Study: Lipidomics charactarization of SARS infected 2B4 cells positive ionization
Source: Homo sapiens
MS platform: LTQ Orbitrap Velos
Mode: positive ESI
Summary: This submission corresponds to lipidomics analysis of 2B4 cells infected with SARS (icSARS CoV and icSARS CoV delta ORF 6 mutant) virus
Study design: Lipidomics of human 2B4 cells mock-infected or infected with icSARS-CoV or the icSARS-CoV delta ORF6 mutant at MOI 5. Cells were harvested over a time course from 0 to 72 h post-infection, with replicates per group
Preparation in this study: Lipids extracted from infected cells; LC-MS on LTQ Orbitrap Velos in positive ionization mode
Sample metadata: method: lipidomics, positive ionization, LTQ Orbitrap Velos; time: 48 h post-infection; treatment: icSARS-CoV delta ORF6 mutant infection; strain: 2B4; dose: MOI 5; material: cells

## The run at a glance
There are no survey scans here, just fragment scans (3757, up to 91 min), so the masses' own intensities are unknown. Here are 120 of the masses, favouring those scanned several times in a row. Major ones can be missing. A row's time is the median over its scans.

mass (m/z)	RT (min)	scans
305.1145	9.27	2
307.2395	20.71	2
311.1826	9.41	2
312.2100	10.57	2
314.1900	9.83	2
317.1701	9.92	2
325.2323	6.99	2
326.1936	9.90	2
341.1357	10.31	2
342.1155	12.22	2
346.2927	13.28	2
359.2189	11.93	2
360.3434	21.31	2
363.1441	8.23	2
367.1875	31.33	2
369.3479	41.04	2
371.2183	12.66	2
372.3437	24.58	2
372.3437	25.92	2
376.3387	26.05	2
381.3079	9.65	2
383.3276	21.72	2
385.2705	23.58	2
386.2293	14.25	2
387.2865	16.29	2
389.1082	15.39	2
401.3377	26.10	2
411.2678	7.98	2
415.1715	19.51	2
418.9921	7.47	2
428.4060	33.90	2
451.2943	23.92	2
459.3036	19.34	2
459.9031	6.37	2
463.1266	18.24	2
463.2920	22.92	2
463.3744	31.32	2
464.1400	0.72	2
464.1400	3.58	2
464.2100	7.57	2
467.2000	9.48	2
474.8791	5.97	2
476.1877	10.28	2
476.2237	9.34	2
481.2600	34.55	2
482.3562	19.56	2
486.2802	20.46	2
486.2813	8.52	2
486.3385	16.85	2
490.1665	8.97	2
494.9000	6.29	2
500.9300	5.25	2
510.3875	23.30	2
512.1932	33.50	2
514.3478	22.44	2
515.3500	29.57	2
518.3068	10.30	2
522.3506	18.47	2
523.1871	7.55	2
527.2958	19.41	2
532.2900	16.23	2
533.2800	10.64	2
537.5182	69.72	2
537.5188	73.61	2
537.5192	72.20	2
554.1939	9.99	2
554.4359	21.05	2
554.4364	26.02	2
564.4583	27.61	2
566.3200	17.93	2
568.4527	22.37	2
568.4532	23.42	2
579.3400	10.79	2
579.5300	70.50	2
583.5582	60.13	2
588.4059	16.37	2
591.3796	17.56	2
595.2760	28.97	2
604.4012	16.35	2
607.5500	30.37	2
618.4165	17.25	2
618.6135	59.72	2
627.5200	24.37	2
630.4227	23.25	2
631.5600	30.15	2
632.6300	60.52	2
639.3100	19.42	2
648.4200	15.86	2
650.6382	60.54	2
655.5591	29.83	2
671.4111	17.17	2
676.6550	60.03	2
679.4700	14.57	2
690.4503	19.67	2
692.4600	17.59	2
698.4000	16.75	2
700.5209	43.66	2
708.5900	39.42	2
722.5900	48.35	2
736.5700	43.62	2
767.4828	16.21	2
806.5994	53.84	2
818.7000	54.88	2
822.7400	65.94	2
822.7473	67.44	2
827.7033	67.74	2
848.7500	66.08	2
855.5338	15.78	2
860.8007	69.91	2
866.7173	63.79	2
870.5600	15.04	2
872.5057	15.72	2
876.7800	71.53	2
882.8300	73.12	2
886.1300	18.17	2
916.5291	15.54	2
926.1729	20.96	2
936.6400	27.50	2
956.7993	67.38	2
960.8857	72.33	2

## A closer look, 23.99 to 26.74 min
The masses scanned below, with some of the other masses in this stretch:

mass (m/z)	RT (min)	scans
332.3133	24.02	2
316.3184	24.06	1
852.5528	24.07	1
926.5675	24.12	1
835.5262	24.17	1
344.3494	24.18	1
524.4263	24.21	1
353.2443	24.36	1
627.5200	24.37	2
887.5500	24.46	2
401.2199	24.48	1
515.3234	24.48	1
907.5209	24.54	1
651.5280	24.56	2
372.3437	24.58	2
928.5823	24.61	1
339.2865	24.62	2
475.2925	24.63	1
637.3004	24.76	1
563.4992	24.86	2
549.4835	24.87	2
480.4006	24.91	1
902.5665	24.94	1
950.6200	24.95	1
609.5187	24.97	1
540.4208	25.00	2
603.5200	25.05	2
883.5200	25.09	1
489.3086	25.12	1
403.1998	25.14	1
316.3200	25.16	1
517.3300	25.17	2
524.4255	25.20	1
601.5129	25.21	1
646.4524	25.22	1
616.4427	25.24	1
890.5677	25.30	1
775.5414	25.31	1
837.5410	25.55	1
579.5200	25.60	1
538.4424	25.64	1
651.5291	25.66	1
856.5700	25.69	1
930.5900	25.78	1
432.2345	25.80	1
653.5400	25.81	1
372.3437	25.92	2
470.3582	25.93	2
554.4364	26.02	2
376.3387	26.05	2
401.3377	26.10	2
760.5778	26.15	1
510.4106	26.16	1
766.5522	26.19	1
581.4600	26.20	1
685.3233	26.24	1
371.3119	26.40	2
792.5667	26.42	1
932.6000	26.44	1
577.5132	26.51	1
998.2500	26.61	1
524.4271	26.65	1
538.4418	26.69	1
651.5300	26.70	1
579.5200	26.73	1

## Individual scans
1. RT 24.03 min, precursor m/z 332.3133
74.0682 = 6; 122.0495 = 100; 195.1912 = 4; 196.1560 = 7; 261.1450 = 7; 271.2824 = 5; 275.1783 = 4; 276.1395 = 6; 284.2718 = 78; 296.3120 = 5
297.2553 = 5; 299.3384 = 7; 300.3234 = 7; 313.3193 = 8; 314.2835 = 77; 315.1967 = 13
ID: Ion formula probably C19H42NO3+. A better scan would help confirm this.

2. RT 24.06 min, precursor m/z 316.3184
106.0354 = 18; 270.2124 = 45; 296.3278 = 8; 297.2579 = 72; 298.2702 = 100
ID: The ion is C19H42NO2+.

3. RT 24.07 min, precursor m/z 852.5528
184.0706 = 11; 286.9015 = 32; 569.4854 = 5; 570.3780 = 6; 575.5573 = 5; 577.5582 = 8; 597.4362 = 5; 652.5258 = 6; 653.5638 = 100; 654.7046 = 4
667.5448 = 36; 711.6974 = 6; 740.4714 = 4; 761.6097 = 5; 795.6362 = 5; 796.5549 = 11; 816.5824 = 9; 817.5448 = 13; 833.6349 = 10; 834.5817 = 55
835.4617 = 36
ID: Ion formula probably C43H83NO13P+. This ion alone may not settle the call.

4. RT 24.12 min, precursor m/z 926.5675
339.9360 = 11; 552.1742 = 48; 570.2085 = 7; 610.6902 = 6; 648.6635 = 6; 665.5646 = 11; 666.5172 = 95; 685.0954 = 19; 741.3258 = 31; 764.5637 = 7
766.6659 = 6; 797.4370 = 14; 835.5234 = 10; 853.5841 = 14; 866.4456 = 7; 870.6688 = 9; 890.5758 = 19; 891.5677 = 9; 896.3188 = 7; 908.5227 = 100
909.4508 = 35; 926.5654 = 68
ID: Ion formula probably C49H85NO13P+. Much of the strong signal is not assigned to this ion.

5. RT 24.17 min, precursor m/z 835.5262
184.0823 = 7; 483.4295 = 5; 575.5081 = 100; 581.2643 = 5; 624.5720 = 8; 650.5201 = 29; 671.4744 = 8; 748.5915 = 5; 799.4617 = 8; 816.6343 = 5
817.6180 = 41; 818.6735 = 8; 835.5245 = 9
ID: Ion formula probably C43H80O13P+.

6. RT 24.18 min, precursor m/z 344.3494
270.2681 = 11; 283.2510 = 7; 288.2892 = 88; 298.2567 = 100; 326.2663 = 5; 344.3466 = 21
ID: The ion is C21H46NO2+. A better scan would help confirm this. Much of the strong signal is not assigned to this ion.

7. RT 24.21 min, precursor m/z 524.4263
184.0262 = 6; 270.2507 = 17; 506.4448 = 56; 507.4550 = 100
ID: Ion formula probably C31H58NO5+. A better scan would help confirm this. Much of the strong signal is not assigned to this ion.

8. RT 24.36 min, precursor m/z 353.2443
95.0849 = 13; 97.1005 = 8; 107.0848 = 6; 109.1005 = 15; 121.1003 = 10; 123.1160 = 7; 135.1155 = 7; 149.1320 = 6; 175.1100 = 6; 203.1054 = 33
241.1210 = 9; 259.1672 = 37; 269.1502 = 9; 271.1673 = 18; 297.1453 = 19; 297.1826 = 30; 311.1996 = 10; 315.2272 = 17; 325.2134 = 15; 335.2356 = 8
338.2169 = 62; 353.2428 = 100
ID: Ion formula probably C24H33O2+. (p = 0.89).
Peak assignments:
353.2428 precursor
335.2356 C24H31O+ (loss of H2O)
325.2134 C22H29O2+ (loss of C2H4)
297.1826 C20H25O2+ (loss of C4H8)
271.1673 C18H23O2+ (loss of C6H10)
269.1502 C18H21O2+ (loss of C6H12)
259.1672 C17H23O2+ (loss of C7H10)
241.1210 C16H17O2+
203.1054 C13H15O2+
175.1100 C12H15O+
149.1320 C11H17+
135.1155 C10H15+
123.1160 C9H15+
121.1003 C9H13+
109.1005 C8H13+
107.0848 C8H11+
97.1005 C7H13+
95.0849 C7H11+

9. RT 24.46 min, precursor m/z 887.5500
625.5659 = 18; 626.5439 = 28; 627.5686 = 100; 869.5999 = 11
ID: Probably PI 38:5, C47H81O13P, as [M+H]+. What was isolated is the M+2 isotope of that ion. (p = 0.71)

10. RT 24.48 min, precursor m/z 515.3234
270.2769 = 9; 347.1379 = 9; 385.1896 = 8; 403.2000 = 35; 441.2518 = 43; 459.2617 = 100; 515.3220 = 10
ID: Ion formula probably C31H48O4P+. (p = 0.57).
Peak assignments:
515.3220 precursor
459.2617 C27H40O4P+ (loss of C4H8)
441.2518 C27H38O3P+ (loss of C4H10O)
403.2000 C23H32O4P+
385.1896 C23H30O3P+
347.1379 C19H24O4P+

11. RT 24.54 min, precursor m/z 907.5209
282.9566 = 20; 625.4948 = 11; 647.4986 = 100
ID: A weak lead: PI 38:5, C47H81O13P, [M+Na]+. (p = 0.51)

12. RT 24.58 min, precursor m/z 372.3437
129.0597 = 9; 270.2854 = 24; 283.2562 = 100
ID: Ion formula probably C22H46NO3+. Much of the strong signal is not assigned to this ion.

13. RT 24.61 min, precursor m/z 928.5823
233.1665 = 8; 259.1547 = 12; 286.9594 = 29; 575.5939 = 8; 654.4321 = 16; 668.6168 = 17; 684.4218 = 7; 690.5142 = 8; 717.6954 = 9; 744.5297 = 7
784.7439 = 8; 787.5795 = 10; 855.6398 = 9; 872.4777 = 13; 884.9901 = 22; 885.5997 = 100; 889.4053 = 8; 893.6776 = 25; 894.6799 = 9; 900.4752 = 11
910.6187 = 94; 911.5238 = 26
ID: Ion formula probably C49H87NO13P+. Much of the strong signal is not assigned to this ion.

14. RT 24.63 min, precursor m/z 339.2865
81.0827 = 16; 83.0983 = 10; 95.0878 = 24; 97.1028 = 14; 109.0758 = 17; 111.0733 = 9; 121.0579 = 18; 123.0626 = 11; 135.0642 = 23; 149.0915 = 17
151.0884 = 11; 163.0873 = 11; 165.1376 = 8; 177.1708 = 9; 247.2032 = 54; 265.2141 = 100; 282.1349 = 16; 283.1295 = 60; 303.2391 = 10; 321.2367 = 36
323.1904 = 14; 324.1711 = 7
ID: Ion formula probably C21H39O3+. Much of the strong signal is not assigned to this ion.

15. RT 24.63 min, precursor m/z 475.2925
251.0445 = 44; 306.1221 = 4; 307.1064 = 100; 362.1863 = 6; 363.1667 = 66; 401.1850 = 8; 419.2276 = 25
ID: Ion formula probably C28H44O4P+. This spectrum alone may not be enough to confirm it. (p = 0.75).
Ranked candidates for C28H43O4P [M+H]+:
bis(2,4-ditert-butylphenyl) hydrogen phosphate, CC(C)(C)c1ccc(OP(=O)(O)Oc2ccc(C(C)(C)C)cc2C(C)(C)C)c(C(C)(C)C)c1 22%
bis(3,5-ditert-butyl-4-hydroxyphenyl)phosphinic acid, CC(C)(C)c1cc(P(=O)(O)c2cc(C(C)(C)C)c(O)c(C(C)(C)C)c2)cc(C(C)(C)C)c1O 4%
CC(C)(C)c1cc(-c2cc(C(C)(C)C)cc(C(C)(C)C)c2OP(O)O)c(O)c(C(C)(C)C)c1 3%
bis(3,5-ditert-butylphenyl) hydrogen phosphate, CC(C)(C)c1cc(OP(=O)(O)Oc2cc(C(C)(C)C)cc(C(C)(C)C)c2)cc(C(C)(C)C)c1 3%
not listed 68%
Peak assignments:
307.1064 C16H20O4P+
251.0445 C12H12O4P+

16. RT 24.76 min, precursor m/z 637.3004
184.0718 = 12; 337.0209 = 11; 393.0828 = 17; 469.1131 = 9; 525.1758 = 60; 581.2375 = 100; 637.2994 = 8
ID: Losses from the precursor: C4H8 to 581.2375. Formula candidates: C29H49O15+, score 0.80. Top candidate: [M+H]+ of C29H48O15. If C29H49O15+: assigned product ions: 581.2375 C25H41O15+, 525.1758 C21H33O15+, 469.1131 C17H25O15+, 393.0828 C11H21O15+. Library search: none.

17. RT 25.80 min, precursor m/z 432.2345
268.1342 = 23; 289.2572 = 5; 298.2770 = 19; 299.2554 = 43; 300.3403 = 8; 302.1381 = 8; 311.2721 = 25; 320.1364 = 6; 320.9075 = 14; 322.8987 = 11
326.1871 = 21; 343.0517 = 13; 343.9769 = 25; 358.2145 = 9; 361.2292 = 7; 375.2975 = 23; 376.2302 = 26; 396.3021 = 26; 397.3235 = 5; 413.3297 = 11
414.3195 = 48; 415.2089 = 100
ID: Ion formula probably C24H34NO6+.

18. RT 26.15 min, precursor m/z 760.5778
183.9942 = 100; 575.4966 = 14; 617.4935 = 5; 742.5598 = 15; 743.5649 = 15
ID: The ion is C42H83NO8P+. A better scan would help confirm this. (p = 0.95).
Peak assignments:
575.4966 C37H67O4+

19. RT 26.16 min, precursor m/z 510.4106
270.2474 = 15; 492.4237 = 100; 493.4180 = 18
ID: The ion is C30H56NO5+. A better scan would help confirm this. Much of the strong signal is not assigned to this ion.

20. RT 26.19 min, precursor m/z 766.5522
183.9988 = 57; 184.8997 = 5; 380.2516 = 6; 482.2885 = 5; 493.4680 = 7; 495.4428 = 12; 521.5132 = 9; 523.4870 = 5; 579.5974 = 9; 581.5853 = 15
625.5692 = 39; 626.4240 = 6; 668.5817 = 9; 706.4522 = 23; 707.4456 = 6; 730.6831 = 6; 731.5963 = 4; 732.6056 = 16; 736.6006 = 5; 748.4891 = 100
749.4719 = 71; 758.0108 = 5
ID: Ion formula probably C40H81NO10P+. Much of the strong signal is not assigned to this ion.

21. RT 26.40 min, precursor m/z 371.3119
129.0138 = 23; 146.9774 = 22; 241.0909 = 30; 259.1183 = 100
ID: The ion is C22H43O4+. A better scan would help confirm this. Much of the strong signal is not assigned to this ion.

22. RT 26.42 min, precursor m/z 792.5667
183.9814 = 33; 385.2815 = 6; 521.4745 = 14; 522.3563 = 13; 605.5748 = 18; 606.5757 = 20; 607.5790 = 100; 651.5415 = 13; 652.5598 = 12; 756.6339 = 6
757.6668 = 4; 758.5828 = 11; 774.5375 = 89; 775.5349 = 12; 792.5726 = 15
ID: Probably PS 36:0, C42H82NO10P, as [M+H]+. A better scan would help confirm this. (p = 0.86).
Peak assignments:
792.5726 precursor
774.5375 C42H79O10P+•
652.5598 C36H79NO6P+
651.5415 C40H76O4P+
606.5757 C39H76NO3+

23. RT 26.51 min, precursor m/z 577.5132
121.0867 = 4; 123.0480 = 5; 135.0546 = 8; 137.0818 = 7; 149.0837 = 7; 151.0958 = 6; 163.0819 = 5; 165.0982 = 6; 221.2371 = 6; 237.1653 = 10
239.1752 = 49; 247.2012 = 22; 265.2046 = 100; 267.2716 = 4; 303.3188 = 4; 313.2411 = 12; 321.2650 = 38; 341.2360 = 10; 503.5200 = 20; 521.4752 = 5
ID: The ion is C37H69O4+. A better scan would help confirm this.

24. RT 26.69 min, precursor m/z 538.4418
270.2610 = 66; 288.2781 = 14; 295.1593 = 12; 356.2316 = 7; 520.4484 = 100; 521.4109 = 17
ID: Ion formula probably C32H60NO5+. A better scan would help confirm this.

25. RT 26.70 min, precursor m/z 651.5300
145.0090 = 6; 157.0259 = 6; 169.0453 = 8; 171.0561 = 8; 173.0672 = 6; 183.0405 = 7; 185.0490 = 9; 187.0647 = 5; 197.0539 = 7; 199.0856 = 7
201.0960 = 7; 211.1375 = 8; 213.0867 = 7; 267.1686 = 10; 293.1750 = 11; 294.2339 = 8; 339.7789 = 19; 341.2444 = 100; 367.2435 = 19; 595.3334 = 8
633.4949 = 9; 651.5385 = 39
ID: C43H71O4+; most likely C43H72O5 as [M+H-H2O]+. No structure assigned. (p = 0.88). Likely class: Glycerolipids. A better scan would help confirm this.
Peak assignments:
341.2444 C23H33O2+

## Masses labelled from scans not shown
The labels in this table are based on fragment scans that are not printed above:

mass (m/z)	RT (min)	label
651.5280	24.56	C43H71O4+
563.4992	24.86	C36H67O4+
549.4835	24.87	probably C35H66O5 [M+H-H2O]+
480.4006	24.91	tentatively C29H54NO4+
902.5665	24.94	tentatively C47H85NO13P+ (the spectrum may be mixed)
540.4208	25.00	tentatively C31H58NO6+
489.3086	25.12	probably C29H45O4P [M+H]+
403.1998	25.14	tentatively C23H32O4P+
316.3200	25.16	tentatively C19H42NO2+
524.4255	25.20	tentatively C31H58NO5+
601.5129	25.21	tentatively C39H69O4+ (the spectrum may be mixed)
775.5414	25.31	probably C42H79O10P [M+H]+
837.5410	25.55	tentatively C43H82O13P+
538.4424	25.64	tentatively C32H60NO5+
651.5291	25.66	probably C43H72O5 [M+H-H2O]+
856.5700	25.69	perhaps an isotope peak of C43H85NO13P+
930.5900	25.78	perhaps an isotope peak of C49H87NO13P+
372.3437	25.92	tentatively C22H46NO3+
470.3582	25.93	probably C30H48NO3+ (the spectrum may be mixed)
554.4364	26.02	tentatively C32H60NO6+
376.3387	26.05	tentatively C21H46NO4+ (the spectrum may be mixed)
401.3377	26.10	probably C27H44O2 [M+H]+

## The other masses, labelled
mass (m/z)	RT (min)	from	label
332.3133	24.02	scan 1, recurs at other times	tentatively C19H42NO3+ (perhaps background, or a peak's tail)
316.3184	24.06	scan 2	probably C19H42NO2+
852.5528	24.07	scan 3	tentatively C43H83NO13P+
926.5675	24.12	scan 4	tentatively C49H85NO13P+ (the spectrum may be mixed)
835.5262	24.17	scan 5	tentatively C43H80O13P+
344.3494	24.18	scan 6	probably C21H46NO2+ (the spectrum may be mixed)
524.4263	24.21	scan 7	tentatively C31H58NO5+ (the spectrum may be mixed)
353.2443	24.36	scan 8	tentatively C24H33O2+
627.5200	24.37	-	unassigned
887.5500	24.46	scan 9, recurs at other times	perhaps an isotope peak of C47H82O13P+ (perhaps background, or a peak's tail)
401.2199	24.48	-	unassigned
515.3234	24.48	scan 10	tentatively C31H48O4P+
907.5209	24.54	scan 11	tentatively PI 38:5, C47H81O13P [M+Na]+
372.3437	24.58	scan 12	tentatively C22H46NO3+ (the spectrum may be mixed)
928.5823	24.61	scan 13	tentatively C49H87NO13P+ (the spectrum may be mixed)
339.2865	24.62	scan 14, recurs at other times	tentatively C21H39O3+ (the spectrum may be mixed) (perhaps background, or a peak's tail)
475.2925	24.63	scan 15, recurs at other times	tentatively C28H44O4P+ (perhaps background, or a peak's tail)
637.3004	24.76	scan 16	unassigned
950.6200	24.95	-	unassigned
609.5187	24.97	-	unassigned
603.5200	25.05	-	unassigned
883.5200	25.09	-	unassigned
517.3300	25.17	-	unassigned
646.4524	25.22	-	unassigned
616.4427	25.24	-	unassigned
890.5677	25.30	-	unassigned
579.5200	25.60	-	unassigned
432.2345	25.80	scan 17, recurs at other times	tentatively C24H34NO6+ (perhaps background, or a peak's tail)
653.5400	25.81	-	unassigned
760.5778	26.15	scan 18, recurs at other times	probably C42H83NO8P+ (perhaps background, or a peak's tail)
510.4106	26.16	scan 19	probably C30H56NO5+ (the spectrum may be mixed)
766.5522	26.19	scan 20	tentatively C40H81NO10P+ (the spectrum may be mixed)
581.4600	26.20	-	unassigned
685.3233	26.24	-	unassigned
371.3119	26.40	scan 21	probably C22H43O4+ (the spectrum may be mixed)
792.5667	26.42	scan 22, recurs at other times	likely PS 36:0, C42H82NO10P [M+H]+ (perhaps background, or a peak's tail)
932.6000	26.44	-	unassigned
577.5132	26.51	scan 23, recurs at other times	probably C37H69O4+ (perhaps background, or a peak's tail)
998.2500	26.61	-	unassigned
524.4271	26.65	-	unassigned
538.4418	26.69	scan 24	tentatively C32H60NO5+
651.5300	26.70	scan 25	probably C43H72O5 [M+H-H2O]+
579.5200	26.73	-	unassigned